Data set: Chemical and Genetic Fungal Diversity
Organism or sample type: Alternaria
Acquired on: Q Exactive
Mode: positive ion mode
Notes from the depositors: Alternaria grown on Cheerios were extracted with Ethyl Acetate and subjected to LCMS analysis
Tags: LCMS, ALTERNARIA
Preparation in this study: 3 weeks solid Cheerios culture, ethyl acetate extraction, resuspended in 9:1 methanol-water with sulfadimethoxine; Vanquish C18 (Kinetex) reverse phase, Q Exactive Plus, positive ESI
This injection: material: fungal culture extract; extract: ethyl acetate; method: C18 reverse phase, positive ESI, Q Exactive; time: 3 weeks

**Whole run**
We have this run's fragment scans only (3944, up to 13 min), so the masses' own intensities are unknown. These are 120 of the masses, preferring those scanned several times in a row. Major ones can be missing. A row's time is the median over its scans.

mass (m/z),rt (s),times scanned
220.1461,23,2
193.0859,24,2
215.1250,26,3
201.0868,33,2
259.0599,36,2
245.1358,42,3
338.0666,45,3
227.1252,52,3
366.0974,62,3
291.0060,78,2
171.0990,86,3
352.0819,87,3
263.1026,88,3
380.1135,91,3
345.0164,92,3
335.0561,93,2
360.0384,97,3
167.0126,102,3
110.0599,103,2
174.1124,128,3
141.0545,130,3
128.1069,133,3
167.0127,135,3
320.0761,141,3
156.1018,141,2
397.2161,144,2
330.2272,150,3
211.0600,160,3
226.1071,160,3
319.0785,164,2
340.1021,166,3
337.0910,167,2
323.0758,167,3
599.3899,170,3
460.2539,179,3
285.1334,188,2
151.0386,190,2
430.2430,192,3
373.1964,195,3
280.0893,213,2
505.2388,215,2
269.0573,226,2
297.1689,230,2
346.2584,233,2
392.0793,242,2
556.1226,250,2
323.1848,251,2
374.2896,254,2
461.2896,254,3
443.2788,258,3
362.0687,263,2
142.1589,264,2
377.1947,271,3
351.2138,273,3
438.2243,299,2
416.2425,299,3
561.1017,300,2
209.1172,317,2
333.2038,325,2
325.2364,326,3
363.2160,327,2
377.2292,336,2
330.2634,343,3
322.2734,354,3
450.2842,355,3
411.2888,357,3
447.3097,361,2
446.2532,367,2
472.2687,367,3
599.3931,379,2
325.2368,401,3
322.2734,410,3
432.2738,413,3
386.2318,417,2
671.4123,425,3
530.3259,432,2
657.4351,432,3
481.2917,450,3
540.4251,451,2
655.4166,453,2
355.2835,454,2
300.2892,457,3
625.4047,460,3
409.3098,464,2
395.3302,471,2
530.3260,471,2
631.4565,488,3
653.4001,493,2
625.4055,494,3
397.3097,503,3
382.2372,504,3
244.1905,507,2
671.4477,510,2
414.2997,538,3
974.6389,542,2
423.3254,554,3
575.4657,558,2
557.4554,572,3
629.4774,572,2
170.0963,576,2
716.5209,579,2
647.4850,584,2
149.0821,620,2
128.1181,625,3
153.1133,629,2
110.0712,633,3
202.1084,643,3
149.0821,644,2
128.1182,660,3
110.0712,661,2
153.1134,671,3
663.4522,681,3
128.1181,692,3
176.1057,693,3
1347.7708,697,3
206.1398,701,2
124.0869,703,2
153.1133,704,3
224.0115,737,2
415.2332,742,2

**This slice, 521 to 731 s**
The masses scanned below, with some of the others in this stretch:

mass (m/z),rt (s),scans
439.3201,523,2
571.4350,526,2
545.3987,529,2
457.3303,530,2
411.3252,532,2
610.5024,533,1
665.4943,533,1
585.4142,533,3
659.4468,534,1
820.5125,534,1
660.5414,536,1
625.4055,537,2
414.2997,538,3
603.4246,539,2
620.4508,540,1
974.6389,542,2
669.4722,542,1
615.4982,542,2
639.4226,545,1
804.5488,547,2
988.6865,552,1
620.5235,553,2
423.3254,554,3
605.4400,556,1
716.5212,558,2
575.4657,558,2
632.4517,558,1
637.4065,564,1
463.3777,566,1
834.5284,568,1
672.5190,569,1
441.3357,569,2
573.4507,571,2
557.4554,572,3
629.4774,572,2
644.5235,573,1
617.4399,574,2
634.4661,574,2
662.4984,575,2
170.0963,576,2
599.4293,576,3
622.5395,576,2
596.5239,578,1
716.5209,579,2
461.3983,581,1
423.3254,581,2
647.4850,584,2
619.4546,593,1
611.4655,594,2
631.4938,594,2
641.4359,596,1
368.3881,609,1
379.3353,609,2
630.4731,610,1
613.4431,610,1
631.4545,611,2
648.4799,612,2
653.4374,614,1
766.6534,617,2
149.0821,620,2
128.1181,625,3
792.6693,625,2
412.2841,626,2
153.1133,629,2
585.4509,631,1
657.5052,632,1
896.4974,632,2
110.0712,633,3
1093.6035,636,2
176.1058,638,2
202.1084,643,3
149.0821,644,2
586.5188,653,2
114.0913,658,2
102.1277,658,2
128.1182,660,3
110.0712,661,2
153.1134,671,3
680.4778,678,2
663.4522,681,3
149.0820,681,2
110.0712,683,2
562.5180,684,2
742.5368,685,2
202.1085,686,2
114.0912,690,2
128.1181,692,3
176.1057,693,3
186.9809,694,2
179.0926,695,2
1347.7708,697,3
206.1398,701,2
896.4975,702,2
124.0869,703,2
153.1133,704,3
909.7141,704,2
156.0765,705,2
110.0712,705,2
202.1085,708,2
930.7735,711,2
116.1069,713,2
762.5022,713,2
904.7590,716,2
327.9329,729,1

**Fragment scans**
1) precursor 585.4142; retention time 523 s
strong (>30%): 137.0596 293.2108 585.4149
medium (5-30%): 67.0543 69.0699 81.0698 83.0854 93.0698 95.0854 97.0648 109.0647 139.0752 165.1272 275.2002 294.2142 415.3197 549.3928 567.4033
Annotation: Composition C36H57O6+; not identified further.
Peak formulas, by exact mass:
- 585.4149 = C36H57O6+ precursor
- 567.4033 = C36H55O5+ (loss of H2O)
- 549.3928 = C36H53O4+ (loss of 2 H2O)
- 415.3197 = C27H43O3+
- 293.2108 = C18H29O3+
- 275.2002 = C18H27O2+
- 165.1272 = C11H17O+
- 139.0752 = C8H11O2+
- 137.0596 = C8H9O2+
- 109.0647 = C7H9O+
- 97.0648 = C6H9O+
- 95.0854 = C7H11+
- 93.0698 = C7H9+
- 83.0854 = C6H11+
- 81.0698 = C6H9+
- 69.0699 = C5H9+
- 67.0543 = C5H7+

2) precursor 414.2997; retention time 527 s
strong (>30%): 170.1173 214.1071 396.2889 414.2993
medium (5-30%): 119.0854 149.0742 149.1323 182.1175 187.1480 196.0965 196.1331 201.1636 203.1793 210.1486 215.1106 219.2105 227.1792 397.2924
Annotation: Likely formula C26H39NO3 ([M+H]+, ion C26H40NO3+).
Peak formulas, by exact mass:
- 414.2993 = C26H40NO3+ precursor
- 396.2889 = C26H38NO2+ (loss of H2O)
- 227.1792 = C17H23+
- 219.2105 = C16H27+
- 210.1486 = C12H20NO2+
- 203.1793 = C15H23+
- 201.1636 = C15H21+
- 196.1331 = C11H18NO2+
- 196.0965 = C10H14NO3+
- 187.1480 = C14H19+
- 182.1175 = C10H16NO2+
- 170.1173 = C9H16NO2+
- 149.1323 = C11H17+
- 119.0854 = C9H11+
Chance of each structure for C26H39NO3 [M+H]+:
- CC=C(C)C1C=CC2CC(C)CC(C)C2C1C(O)=C1C(=O)C(C(C)CC)N(C)C1=O: 28%
- Trichobotrysin E, CC=C(C)C1C(C)=CC2CCCC(C)C2C1C(O)=C1C(=O)C(C(C)CC)N(C)C1=O: 17%
- something else: 55%

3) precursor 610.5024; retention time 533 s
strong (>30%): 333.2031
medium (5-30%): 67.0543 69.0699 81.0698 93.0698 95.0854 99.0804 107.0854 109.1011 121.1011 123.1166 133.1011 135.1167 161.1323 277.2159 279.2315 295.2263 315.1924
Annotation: Ion formula probably C36H68NO6+. Another ion of the same compound would help confirm this.

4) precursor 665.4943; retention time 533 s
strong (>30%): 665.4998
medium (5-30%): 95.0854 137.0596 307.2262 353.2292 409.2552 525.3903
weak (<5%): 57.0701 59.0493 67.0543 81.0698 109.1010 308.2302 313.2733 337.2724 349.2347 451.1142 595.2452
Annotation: Low-mass fragments fit 109.1010 C8H13+, 95.0854 C7H11+, 81.0698 C6H9+, 67.0543 C5H7+, 59.0493 C3H7O+, 57.0701 C4H9+.

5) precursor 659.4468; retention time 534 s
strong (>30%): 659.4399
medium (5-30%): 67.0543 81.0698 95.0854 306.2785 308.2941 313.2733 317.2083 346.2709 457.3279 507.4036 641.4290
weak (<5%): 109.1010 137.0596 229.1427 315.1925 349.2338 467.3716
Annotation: Low-mass fragments fit 137.0596 C8H9O2+, 109.1010 C8H13+, 95.0854 C7H11+, 81.0698 C6H9+, 67.0543 C5H7+.

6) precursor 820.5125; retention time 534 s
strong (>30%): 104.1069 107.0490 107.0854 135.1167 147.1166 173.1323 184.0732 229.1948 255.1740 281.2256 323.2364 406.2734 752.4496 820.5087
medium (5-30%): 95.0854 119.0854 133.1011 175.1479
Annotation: Losses from the precursor: C5H8 to 752.4496. Low-mass fragments fit 173.1323 C13H17+, 147.1166 C11H15+, 135.1167 C10H15+, 133.1011 C10H13+, 119.0854 C9H11+, 107.0854 C8H11+, 107.0490 C7H7O+, 104.1069 C5H14NO+, 95.0854 C7H11+. Possible markers: 104.1069 (choline).

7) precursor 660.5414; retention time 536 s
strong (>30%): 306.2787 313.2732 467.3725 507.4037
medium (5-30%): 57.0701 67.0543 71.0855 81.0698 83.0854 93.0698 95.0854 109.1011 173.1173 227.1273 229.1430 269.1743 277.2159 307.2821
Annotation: Composition C37H74NO8+; not identified further.
Peak formulas, by exact mass:
- 313.2732 = C19H37O3+
- 306.2787 = C20H36NO+
- 277.2159 = C18H29O2+
- 269.1743 = C15H25O4+
- 229.1430 = C12H21O4+
- 227.1273 = C12H19O4+
- 173.1173 = C9H17O3+
- 109.1011 = C8H13+
- 95.0854 = C7H11+
- 93.0698 = C7H9+
- 83.0854 = C6H11+
- 81.0698 = C6H9+
- 71.0855 = C5H11+
- 67.0543 = C5H7+
- 57.0701 = C4H9+

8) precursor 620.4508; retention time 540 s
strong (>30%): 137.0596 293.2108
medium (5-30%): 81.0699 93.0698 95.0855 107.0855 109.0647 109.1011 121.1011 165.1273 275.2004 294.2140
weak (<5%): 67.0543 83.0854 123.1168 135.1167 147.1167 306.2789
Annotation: Likely formula C36H58O7 ([M+NH4]+, ion C36H62NO7+).
Peak formulas, by exact mass:
- 306.2789 = C20H36NO+
- 293.2108 = C18H29O3+
- 275.2004 = C18H27O2+
- 165.1273 = C11H17O+
- 147.1167 = C11H15+
- 137.0596 = C8H9O2+
- 135.1167 = C10H15+
- 123.1168 = C9H15+
- 109.1011 = C8H13+
- 109.0647 = C7H9O+
- 107.0855 = C8H11+
- 95.0855 = C7H11+
- 93.0698 = C7H9+
- 83.0854 = C6H11+
- 81.0699 = C6H9+
- 67.0543 = C5H7+

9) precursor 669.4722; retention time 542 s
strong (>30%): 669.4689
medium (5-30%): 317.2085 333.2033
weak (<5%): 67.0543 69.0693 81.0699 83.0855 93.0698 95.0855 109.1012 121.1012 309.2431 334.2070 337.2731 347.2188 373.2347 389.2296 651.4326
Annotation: Ion formula probably C39H66NaO7+.
Peak formulas, by exact mass:
- 669.4689 = C39H66NaO7+ precursor
- 389.2296 = C21H34NaO5+
- 373.2347 = C21H34NaO4+
- 347.2188 = C19H32NaO4+
- 337.2731 = C21H37O3+
- 333.2033 = C18H30NaO4+
- 317.2085 = C18H30NaO3+
- 309.2431 = C19H33O3+
- 109.1012 = C8H13+
- 95.0855 = C7H11+
- 93.0698 = C7H9+
- 83.0855 = C6H11+
- 81.0699 = C6H9+
- 69.0693 = C5H9+
- 67.0543 = C5H7+

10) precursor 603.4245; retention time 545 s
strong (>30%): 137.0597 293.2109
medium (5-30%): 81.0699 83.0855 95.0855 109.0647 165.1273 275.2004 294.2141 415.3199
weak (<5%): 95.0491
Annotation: Ion formula probably C36H59O7+.
Peak formulas, by exact mass:
- 415.3199 = C27H43O3+
- 293.2109 = C18H29O3+
- 275.2004 = C18H27O2+
- 165.1273 = C11H17O+
- 137.0597 = C8H9O2+
- 109.0647 = C7H9O+
- 95.0855 = C7H11+
- 95.0491 = C6H7O+
- 83.0855 = C6H11+
- 81.0699 = C6H9+

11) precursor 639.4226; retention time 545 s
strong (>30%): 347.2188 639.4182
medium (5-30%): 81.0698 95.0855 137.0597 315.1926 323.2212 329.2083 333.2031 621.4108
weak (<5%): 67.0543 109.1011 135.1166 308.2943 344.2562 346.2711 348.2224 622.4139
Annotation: Losses from the precursor: H2O to 621.4108. Low-mass fragments fit 137.0597 C8H9O2+, 135.1166 C10H15+, 109.1011 C8H13+, 95.0855 C7H11+, 81.0698 C6H9+, 67.0543 C5H7+.

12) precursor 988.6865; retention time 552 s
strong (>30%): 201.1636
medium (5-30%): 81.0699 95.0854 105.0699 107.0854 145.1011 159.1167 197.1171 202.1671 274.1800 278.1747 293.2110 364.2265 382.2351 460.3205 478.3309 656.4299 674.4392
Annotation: Low-mass fragments fit 159.1167 C12H15+, 145.1011 C11H13+, 107.0854 C8H11+, 105.0699 C8H9+, 95.0854 C7H11+, 81.0699 C6H9+.

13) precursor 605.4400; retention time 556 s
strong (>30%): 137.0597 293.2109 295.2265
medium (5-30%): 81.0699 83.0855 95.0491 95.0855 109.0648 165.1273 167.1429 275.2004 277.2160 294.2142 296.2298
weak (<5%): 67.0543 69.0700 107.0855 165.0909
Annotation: C36H61O7+ fits the precursor's mass; [M+H]+ of C36H60O7. Structure not assigned.
Peak formulas, by exact mass:
- 295.2265 = C18H31O3+
- 293.2109 = C18H29O3+
- 277.2160 = C18H29O2+
- 275.2004 = C18H27O2+
- 167.1429 = C11H19O+
- 165.1273 = C11H17O+
- 165.0909 = C10H13O2+
- 137.0597 = C8H9O2+
- 109.0648 = C7H9O+
- 107.0855 = C8H11+
- 95.0855 = C7H11+
- 95.0491 = C6H7O+
- 83.0855 = C6H11+
- 81.0699 = C6H9+
- 69.0700 = C5H9+
- 67.0543 = C5H7+

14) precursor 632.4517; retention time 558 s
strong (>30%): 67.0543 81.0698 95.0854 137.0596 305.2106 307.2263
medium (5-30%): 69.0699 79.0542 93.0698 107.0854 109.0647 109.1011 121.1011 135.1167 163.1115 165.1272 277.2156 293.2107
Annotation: Ion formula probably C37H62NO7+.
Peak formulas, by exact mass:
- 307.2263 = C19H31O3+
- 305.2106 = C19H29O3+
- 293.2107 = C18H29O3+
- 277.2156 = C18H29O2+
- 165.1272 = C11H17O+
- 163.1115 = C11H15O+
- 137.0596 = C8H9O2+
- 135.1167 = C10H15+
- 109.1011 = C8H13+
- 109.0647 = C7H9O+
- 107.0854 = C8H11+
- 95.0854 = C7H11+
- 93.0698 = C7H9+
- 81.0698 = C6H9+
- 79.0542 = C6H7+
- 69.0699 = C5H9+
- 67.0543 = C5H7+

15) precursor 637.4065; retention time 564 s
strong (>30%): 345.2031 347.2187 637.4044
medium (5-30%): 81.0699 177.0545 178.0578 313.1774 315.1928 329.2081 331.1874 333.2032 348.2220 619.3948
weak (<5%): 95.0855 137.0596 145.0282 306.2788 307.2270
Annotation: Losses from the precursor: H2O to 619.3948. Low-mass fragments fit 95.0855 C7H11+, 81.0699 C6H9+.

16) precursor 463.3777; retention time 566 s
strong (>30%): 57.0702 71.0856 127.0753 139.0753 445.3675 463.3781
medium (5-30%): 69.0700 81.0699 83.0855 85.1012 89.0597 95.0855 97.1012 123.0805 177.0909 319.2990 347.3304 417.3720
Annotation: Composition C29H51O4+; not identified further.
Peak formulas, by exact mass:
- 463.3781 = C29H51O4+ precursor
- 445.3675 = C29H49O3+ (loss of H2O)
- 417.3720 = C28H49O2+ (loss of CH2O2)
- 347.3304 = C24H43O+
- 319.2990 = C22H39O+
- 177.0909 = C11H13O2+
- 139.0753 = C8H11O2+
- 127.0753 = C7H11O2+
- 123.0805 = C8H11O+
- 97.1012 = C7H13+
- 95.0855 = C7H11+
- 85.1012 = C6H13+
- 83.0855 = C6H11+
- 81.0699 = C6H9+
- 71.0856 = C5H11+
- 69.0700 = C5H9+
- 57.0702 = C4H9+
Chance of each structure for C29H50O4 [M+H]+:
- CC1=C(C)C(=O)C2(CCC(C)(O)CCCC(C)CCCC(C)CCCC(C)C)OC2(C)C1=O: 13%
- Alpha-Tocospiro A, CC(=O)C1(O)C(C)=C(C)C(=O)C12CCC(C)(CCCC(C)CCCC(C)CCCC(C)C)O2: 13%
- CC1=C(CCC(C)(O)CCCC(C)CCCC(C)CCCC(C)C)C(=O)C2(C)OC2(C)C1=O: 10%
- CC1=C2CCC(C)(CCCC(C)CCCC(C)CCCC(C)C)OC23OC3(C)C(C)(O)C1=O: 8%
- CC1=C(C)C(=O)C2(C)OC(C)(CCCC(C)CCCC(C)CCCC(C)C)CCC2(O)C1=O: 7%
- something else: 49%

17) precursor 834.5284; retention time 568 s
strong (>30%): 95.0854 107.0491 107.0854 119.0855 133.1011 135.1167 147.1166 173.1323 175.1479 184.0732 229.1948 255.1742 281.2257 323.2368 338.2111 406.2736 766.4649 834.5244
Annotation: Losses from the precursor: C5H8 to 766.4649. Low-mass fragments fit 173.1323 C13H17+, 147.1166 C11H15+, 135.1167 C10H15+, 133.1011 C10H13+, 119.0855 C9H11+, 107.0854 C8H11+, 107.0491 C7H7O+, 95.0854 C7H11+.

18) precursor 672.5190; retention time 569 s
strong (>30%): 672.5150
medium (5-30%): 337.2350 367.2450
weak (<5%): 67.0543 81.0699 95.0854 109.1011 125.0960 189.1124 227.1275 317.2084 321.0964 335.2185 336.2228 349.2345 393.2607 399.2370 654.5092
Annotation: Losses from the precursor: H2O to 654.5092. Low-mass fragments fit 125.0960 C8H13O+, 109.1011 C8H13+, 95.0854 C7H11+, 81.0699 C6H9+, 67.0543 C5H7+.

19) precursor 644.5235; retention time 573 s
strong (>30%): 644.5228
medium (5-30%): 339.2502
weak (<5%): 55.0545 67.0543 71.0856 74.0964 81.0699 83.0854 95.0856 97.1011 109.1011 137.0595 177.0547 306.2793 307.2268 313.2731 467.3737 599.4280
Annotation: Low-mass fragments fit 109.1011 C8H13+, 97.1011 C7H13+, 95.0856 C7H11+, 83.0854 C6H11+, 81.0699 C6H9+, 74.0964 C4H12N+, 71.0856 C5H11+, 67.0543 C5H7+, 55.0545 C4H7+.

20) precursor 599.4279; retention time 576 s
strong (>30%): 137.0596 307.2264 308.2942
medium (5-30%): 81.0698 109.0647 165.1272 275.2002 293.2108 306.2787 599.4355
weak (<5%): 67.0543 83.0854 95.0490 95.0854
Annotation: Ion formula probably C37H59O6+. Another ion of the same compound would help confirm this.
Peak formulas, by exact mass:
- 599.4355 = C37H59O6+ precursor
- 307.2264 = C19H31O3+
- 293.2108 = C18H29O3+
- 275.2002 = C18H27O2+
- 165.1272 = C11H17O+
- 137.0596 = C8H9O2+
- 109.0647 = C7H9O+
- 95.0854 = C7H11+
- 95.0490 = C6H7O+
- 83.0854 = C6H11+
- 81.0698 = C6H9+
- 67.0543 = C5H7+

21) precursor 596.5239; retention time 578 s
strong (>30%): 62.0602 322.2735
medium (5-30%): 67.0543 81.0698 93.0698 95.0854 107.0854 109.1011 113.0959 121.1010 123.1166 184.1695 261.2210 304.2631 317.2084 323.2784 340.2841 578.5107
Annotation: Likely formula C36H69NO5 ([M+H]+, ion C36H70NO5+).
Peak formulas, by exact mass:
- 340.2841 = C20H38NO3+
- 322.2735 = C20H36NO2+
- 304.2631 = C20H34NO+
- 261.2210 = C18H29O+
- 184.1695 = C11H22NO+
- 123.1166 = C9H15+
- 113.0959 = C7H13O+
- 109.1011 = C8H13+
- 107.0854 = C8H11+
- 95.0854 = C7H11+
- 93.0698 = C7H9+
- 81.0698 = C6H9+
- 67.0543 = C5H7+
- 62.0602 = C2H8NO+

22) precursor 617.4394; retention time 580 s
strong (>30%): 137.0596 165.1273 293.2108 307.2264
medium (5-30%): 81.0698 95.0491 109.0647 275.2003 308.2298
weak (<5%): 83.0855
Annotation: Composition C37H61O7+; not identified further.
Peak formulas, by exact mass:
- 307.2264 = C19H31O3+
- 293.2108 = C18H29O3+
- 275.2003 = C18H27O2+
- 165.1273 = C11H17O+
- 137.0596 = C8H9O2+
- 109.0647 = C7H9O+
- 95.0491 = C6H7O+
- 83.0855 = C6H11+
- 81.0698 = C6H9+

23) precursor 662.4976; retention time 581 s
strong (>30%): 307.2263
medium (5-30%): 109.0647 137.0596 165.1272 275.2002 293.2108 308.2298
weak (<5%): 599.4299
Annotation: Low-mass fragments fit 165.1272 C11H17O+, 109.0647 C7H9O+.

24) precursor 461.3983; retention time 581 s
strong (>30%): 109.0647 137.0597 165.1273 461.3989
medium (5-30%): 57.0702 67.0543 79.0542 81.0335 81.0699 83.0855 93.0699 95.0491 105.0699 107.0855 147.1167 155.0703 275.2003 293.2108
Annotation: Ion formula probably C30H53O3+.
Peak formulas, by exact mass:
- 461.3989 = C30H53O3+ precursor
- 293.2108 = C18H29O3+
- 275.2003 = C18H27O2+
- 165.1273 = C11H17O+
- 155.0703 = C8H11O3+
- 147.1167 = C11H15+
- 137.0597 = C8H9O2+
- 109.0647 = C7H9O+
- 107.0855 = C8H11+
- 105.0699 = C8H9+
- 95.0491 = C6H7O+
- 93.0699 = C7H9+
- 83.0855 = C6H11+
- 81.0699 = C6H9+
- 81.0335 = C5H5O+
- 79.0542 = C6H7+
- 67.0543 = C5H7+
- 57.0702 = C4H9+

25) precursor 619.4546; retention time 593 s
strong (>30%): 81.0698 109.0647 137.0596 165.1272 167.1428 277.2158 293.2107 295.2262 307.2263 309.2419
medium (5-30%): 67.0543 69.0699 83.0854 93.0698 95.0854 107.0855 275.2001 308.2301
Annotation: Low-mass fragments fit 167.1428 C11H19O+, 165.1272 C11H17O+, 137.0596 C8H9O2+, 109.0647 C7H9O+, 107.0855 C8H11+, 95.0854 C7H11+, 93.0698 C7H9+, 83.0854 C6H11+, 81.0698 C6H9+, 69.0699 C5H9+, 67.0543 C5H7+. Ranked ion formulas (unconfirmed): C37H63O7+ 0.30.

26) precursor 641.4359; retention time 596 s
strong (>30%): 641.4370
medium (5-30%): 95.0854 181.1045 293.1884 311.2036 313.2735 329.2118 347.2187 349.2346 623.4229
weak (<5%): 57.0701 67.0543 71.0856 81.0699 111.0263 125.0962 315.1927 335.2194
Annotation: Low-mass fragments fit 125.0962 C8H13O+, 95.0854 C7H11+, 81.0699 C6H9+, 71.0856 C5H11+, 67.0543 C5H7+, 57.0701 C4H9+.

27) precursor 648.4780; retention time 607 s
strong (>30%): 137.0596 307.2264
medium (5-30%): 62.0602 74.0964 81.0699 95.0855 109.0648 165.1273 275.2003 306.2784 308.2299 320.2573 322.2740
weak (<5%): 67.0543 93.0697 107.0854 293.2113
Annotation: Low-mass fragments fit 165.1273 C11H17O+, 137.0596 C8H9O2+, 109.0648 C7H9O+, 95.0855 C7H11+, 81.0699 C6H9+, 74.0964 C4H12N+, 62.0602 C2H8NO+.

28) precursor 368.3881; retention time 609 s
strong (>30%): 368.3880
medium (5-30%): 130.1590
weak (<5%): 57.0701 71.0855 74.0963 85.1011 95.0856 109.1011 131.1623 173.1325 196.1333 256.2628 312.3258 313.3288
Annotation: Likely formula C24H49NO ([M+H]+, ion C24H50NO+). Class: Fatty Acyls.
Peak formulas, by exact mass:
- 368.3880 = C24H50NO+ precursor
- 312.3258 = C20H42NO+ (loss of C4H8)
- 256.2628 = C16H34NO+
- 130.1590 = C8H20N+
- 109.1011 = C8H13+
- 95.0856 = C7H11+
- 85.1011 = C6H13+
- 74.0963 = C4H12N+
- 71.0855 = C5H11+
- 57.0701 = C4H9+
Chance of each structure for C24H49NO [M+H]+:
- N,N-dibutylhexadecanamide, CCCCCCCCCCCCCCCC(=O)N(CCCC)CCCC: 50%
- something else: 50%

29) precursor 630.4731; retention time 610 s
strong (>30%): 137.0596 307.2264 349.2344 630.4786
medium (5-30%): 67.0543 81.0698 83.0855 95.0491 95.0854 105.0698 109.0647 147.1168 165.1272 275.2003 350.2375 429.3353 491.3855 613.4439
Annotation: Low-mass fragments fit 165.1272 C11H17O+, 147.1168 C11H15+, 137.0596 C8H9O2+, 109.0647 C7H9O+, 105.0698 C8H9+, 95.0854 C7H11+, 95.0491 C6H7O+, 83.0855 C6H11+, 81.0698 C6H9+, 67.0543 C5H7+.

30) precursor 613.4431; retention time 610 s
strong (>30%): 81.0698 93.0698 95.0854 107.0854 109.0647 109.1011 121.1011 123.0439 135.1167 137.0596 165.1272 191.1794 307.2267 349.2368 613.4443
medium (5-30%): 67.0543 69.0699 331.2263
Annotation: Possibly a dimer of the ion at 307.2267. Low-mass fragments fit 165.1272 C11H17O+, 137.0596 C8H9O2+, 135.1167 C10H15+, 123.0439 C7H7O2+, 109.1011 C8H13+, 109.0647 C7H9O+, 107.0854 C8H11+, 95.0854 C7H11+, 93.0698 C7H9+, 81.0698 C6H9+, 69.0699 C5H9+, 67.0543 C5H7+. Ranked ion formulas (unconfirmed): C31H66O9P+ 0.15.

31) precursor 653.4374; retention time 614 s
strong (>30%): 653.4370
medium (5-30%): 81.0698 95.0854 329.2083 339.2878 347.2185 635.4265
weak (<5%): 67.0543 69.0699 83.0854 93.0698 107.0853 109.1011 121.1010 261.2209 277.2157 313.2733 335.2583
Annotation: Losses from the precursor: H2O to 635.4265. Low-mass fragments fit 109.1011 C8H13+, 107.0853 C8H11+, 95.0854 C7H11+, 93.0698 C7H9+, 83.0854 C6H11+, 81.0698 C6H9+, 69.0699 C5H9+, 67.0543 C5H7+.

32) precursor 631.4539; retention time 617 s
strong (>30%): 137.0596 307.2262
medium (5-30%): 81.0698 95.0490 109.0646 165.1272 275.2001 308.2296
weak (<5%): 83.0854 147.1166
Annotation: Ion formula probably C36H64NaO7+. Another ion of the same compound would help confirm this.
Peak formulas, by exact mass:
- 307.2262 = C19H31O3+
- 275.2001 = C18H27O2+
- 165.1272 = C11H17O+
- 147.1166 = C11H15+
- 137.0596 = C8H9O2+
- 109.0646 = C7H9O+
- 95.0490 = C6H7O+
- 83.0854 = C6H11+
- 81.0698 = C6H9+

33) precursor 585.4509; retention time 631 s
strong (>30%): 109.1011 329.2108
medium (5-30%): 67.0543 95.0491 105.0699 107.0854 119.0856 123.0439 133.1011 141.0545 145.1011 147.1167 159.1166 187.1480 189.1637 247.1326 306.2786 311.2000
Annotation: Likely formula C37H60O5 ([M+H]+, ion C37H61O5+).
Peak formulas, by exact mass:
- 329.2108 = C21H29O3+
- 311.2000 = C21H27O2+
- 247.1326 = C15H19O3+
- 189.1637 = C14H21+
- 187.1480 = C14H19+
- 159.1166 = C12H15+
- 147.1167 = C11H15+
- 145.1011 = C11H13+
- 141.0545 = C7H9O3+
- 133.1011 = C10H13+
- 123.0439 = C7H7O2+
- 119.0856 = C9H11+
- 109.1011 = C8H13+
- 107.0854 = C8H11+
- 105.0699 = C8H9+
- 95.0491 = C6H7O+
- 67.0543 = C5H7+

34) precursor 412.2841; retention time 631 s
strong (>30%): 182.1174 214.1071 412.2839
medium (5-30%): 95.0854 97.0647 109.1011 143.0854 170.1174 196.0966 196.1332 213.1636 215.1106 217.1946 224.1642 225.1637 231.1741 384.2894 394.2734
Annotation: Composition C26H38NO3+; not identified further. Class: Prenol lipids.
Peak formulas, by exact mass:
- 412.2839 = C26H38NO3+ precursor
- 394.2734 = C26H36NO2+ (loss of H2O)
- 384.2894 = C25H38NO2+ (loss of CO)
- 231.1741 = C16H23O+
- 225.1637 = C17H21+
- 224.1642 = C13H22NO2+
- 217.1946 = C16H25+
- 213.1636 = C16H21+
- 196.1332 = C11H18NO2+
- 196.0966 = C10H14NO3+
- 182.1174 = C10H16NO2+
- 170.1174 = C9H16NO2+
- 143.0854 = C11H11+
- 109.1011 = C8H13+
- 97.0647 = C6H9O+
- 95.0854 = C7H11+

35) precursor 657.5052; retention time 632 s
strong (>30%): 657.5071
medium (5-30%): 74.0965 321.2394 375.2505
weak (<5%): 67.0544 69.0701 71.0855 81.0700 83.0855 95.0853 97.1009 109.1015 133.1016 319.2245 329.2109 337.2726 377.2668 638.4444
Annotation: Ion formula probably C39H70NaO6+.
Peak formulas, by exact mass:
- 657.5071 = C39H70NaO6+ precursor
- 377.2668 = C21H38NaO4+
- 375.2505 = C21H36NaO4+
- 337.2726 = C21H37O3+
- 329.2109 = C21H29O3+
- 321.2394 = C18H34NaO3+
- 319.2245 = C18H32NaO3+
- 133.1016 = C10H13+
- 109.1015 = C8H13+
- 97.1009 = C7H13+
- 95.0853 = C7H11+
- 83.0855 = C6H11+
- 81.0700 = C6H9+
- 71.0855 = C5H11+
- 69.0701 = C5H9+
- 67.0544 = C5H7+

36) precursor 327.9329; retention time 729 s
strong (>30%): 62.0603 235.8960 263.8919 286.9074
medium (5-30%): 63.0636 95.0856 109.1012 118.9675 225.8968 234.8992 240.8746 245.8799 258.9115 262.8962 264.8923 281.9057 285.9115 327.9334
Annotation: Reads as inorganic or metal-containing ion.

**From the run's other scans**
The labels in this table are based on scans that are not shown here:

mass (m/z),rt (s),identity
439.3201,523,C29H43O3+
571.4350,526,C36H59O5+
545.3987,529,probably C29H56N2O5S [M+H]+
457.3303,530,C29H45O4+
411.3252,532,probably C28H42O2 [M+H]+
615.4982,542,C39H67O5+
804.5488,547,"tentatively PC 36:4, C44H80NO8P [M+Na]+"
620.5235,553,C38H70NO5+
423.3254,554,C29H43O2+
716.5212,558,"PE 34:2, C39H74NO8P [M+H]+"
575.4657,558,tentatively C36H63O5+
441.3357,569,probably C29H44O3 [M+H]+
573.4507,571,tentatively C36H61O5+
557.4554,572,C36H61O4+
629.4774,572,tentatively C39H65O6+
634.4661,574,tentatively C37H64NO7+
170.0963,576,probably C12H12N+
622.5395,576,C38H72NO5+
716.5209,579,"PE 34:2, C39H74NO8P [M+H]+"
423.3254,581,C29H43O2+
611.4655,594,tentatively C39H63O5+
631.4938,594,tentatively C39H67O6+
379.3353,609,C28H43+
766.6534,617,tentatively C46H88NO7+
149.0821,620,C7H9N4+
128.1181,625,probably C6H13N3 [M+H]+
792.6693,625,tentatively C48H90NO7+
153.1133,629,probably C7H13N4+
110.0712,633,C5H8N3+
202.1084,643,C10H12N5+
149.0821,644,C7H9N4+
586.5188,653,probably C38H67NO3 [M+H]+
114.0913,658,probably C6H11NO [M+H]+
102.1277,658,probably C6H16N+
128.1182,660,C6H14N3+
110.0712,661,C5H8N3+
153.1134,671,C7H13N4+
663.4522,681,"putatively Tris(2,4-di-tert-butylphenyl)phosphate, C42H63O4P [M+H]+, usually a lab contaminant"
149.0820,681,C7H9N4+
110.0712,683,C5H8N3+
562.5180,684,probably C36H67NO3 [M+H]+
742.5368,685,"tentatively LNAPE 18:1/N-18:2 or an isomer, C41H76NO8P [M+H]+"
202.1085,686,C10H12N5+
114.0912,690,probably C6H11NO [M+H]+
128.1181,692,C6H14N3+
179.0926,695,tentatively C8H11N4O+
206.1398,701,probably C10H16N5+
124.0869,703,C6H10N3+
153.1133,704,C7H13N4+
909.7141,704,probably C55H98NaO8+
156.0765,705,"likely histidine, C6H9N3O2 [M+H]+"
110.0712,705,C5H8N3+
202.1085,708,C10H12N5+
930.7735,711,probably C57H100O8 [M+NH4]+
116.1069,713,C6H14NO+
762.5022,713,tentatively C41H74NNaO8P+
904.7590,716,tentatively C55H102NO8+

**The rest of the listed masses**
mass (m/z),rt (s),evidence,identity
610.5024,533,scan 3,tentatively C36H68NO6+
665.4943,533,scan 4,unassigned
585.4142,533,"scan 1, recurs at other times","C36H57O6+ (perhaps background, or a peak's tail)"
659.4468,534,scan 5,unassigned
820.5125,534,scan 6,unassigned
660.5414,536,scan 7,C37H74NO8+
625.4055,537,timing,probably [M+Na]+ of the molecule that gives 620.4508 (C36H58O7)
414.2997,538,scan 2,probably C26H39NO3 [M+H]+
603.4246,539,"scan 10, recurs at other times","tentatively C36H59O7+ (perhaps background, or a peak's tail)"
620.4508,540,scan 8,probably C36H58O7 [M+NH4]+
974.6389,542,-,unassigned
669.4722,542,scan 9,tentatively C39H66NaO7+
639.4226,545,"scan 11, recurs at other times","unassigned (perhaps background, or a peak's tail)"
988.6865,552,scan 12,unassigned
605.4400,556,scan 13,probably C36H60O7 [M+H]+
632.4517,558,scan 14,tentatively C37H62NO7+
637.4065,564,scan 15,unassigned
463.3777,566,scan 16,C29H51O4+
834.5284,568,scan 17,unassigned
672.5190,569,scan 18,unassigned
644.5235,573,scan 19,unassigned
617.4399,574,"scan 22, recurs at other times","C37H61O7+ (perhaps background, or a peak's tail)"
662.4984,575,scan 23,unassigned
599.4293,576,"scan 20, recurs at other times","tentatively C37H59O6+ (perhaps background, or a peak's tail)"
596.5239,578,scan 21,probably C36H69NO5 [M+H]+
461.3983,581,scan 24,tentatively C30H53O3+
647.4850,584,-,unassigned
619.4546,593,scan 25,unassigned
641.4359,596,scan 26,unassigned
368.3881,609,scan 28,probably C24H49NO [M+H]+
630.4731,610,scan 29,unassigned
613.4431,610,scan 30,unassigned
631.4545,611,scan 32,tentatively C36H64NaO7+
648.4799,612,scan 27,unassigned
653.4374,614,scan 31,unassigned
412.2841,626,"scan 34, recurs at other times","C26H38NO3+ (perhaps background, or a peak's tail)"
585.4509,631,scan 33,probably C37H60O5 [M+H]+
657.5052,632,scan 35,tentatively C39H70NaO6+
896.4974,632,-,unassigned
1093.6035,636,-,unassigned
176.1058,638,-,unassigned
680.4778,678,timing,"probably [M+NH4]+ of the molecule that gives 663.4522 (putatively Tris(2,4-di-tert-butylphenyl)phosphate), usually a lab contaminant"
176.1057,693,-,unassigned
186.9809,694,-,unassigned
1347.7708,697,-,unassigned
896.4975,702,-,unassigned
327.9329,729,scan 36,probably an inorganic or metal-containing ion

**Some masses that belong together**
- At 540 s, 2 masses probably come from one molecule, C36H58O7: 620.4508 [M+NH4]+ and 625.4055 [M+Na]+.
- At 681 s, 2 masses probably come from one molecule, putatively Tris(2,4-di-tert-butylphenyl)phosphate (C42H63O4P), usually a lab contaminant: 663.4522 [M+H]+ and 680.4778 [M+NH4]+.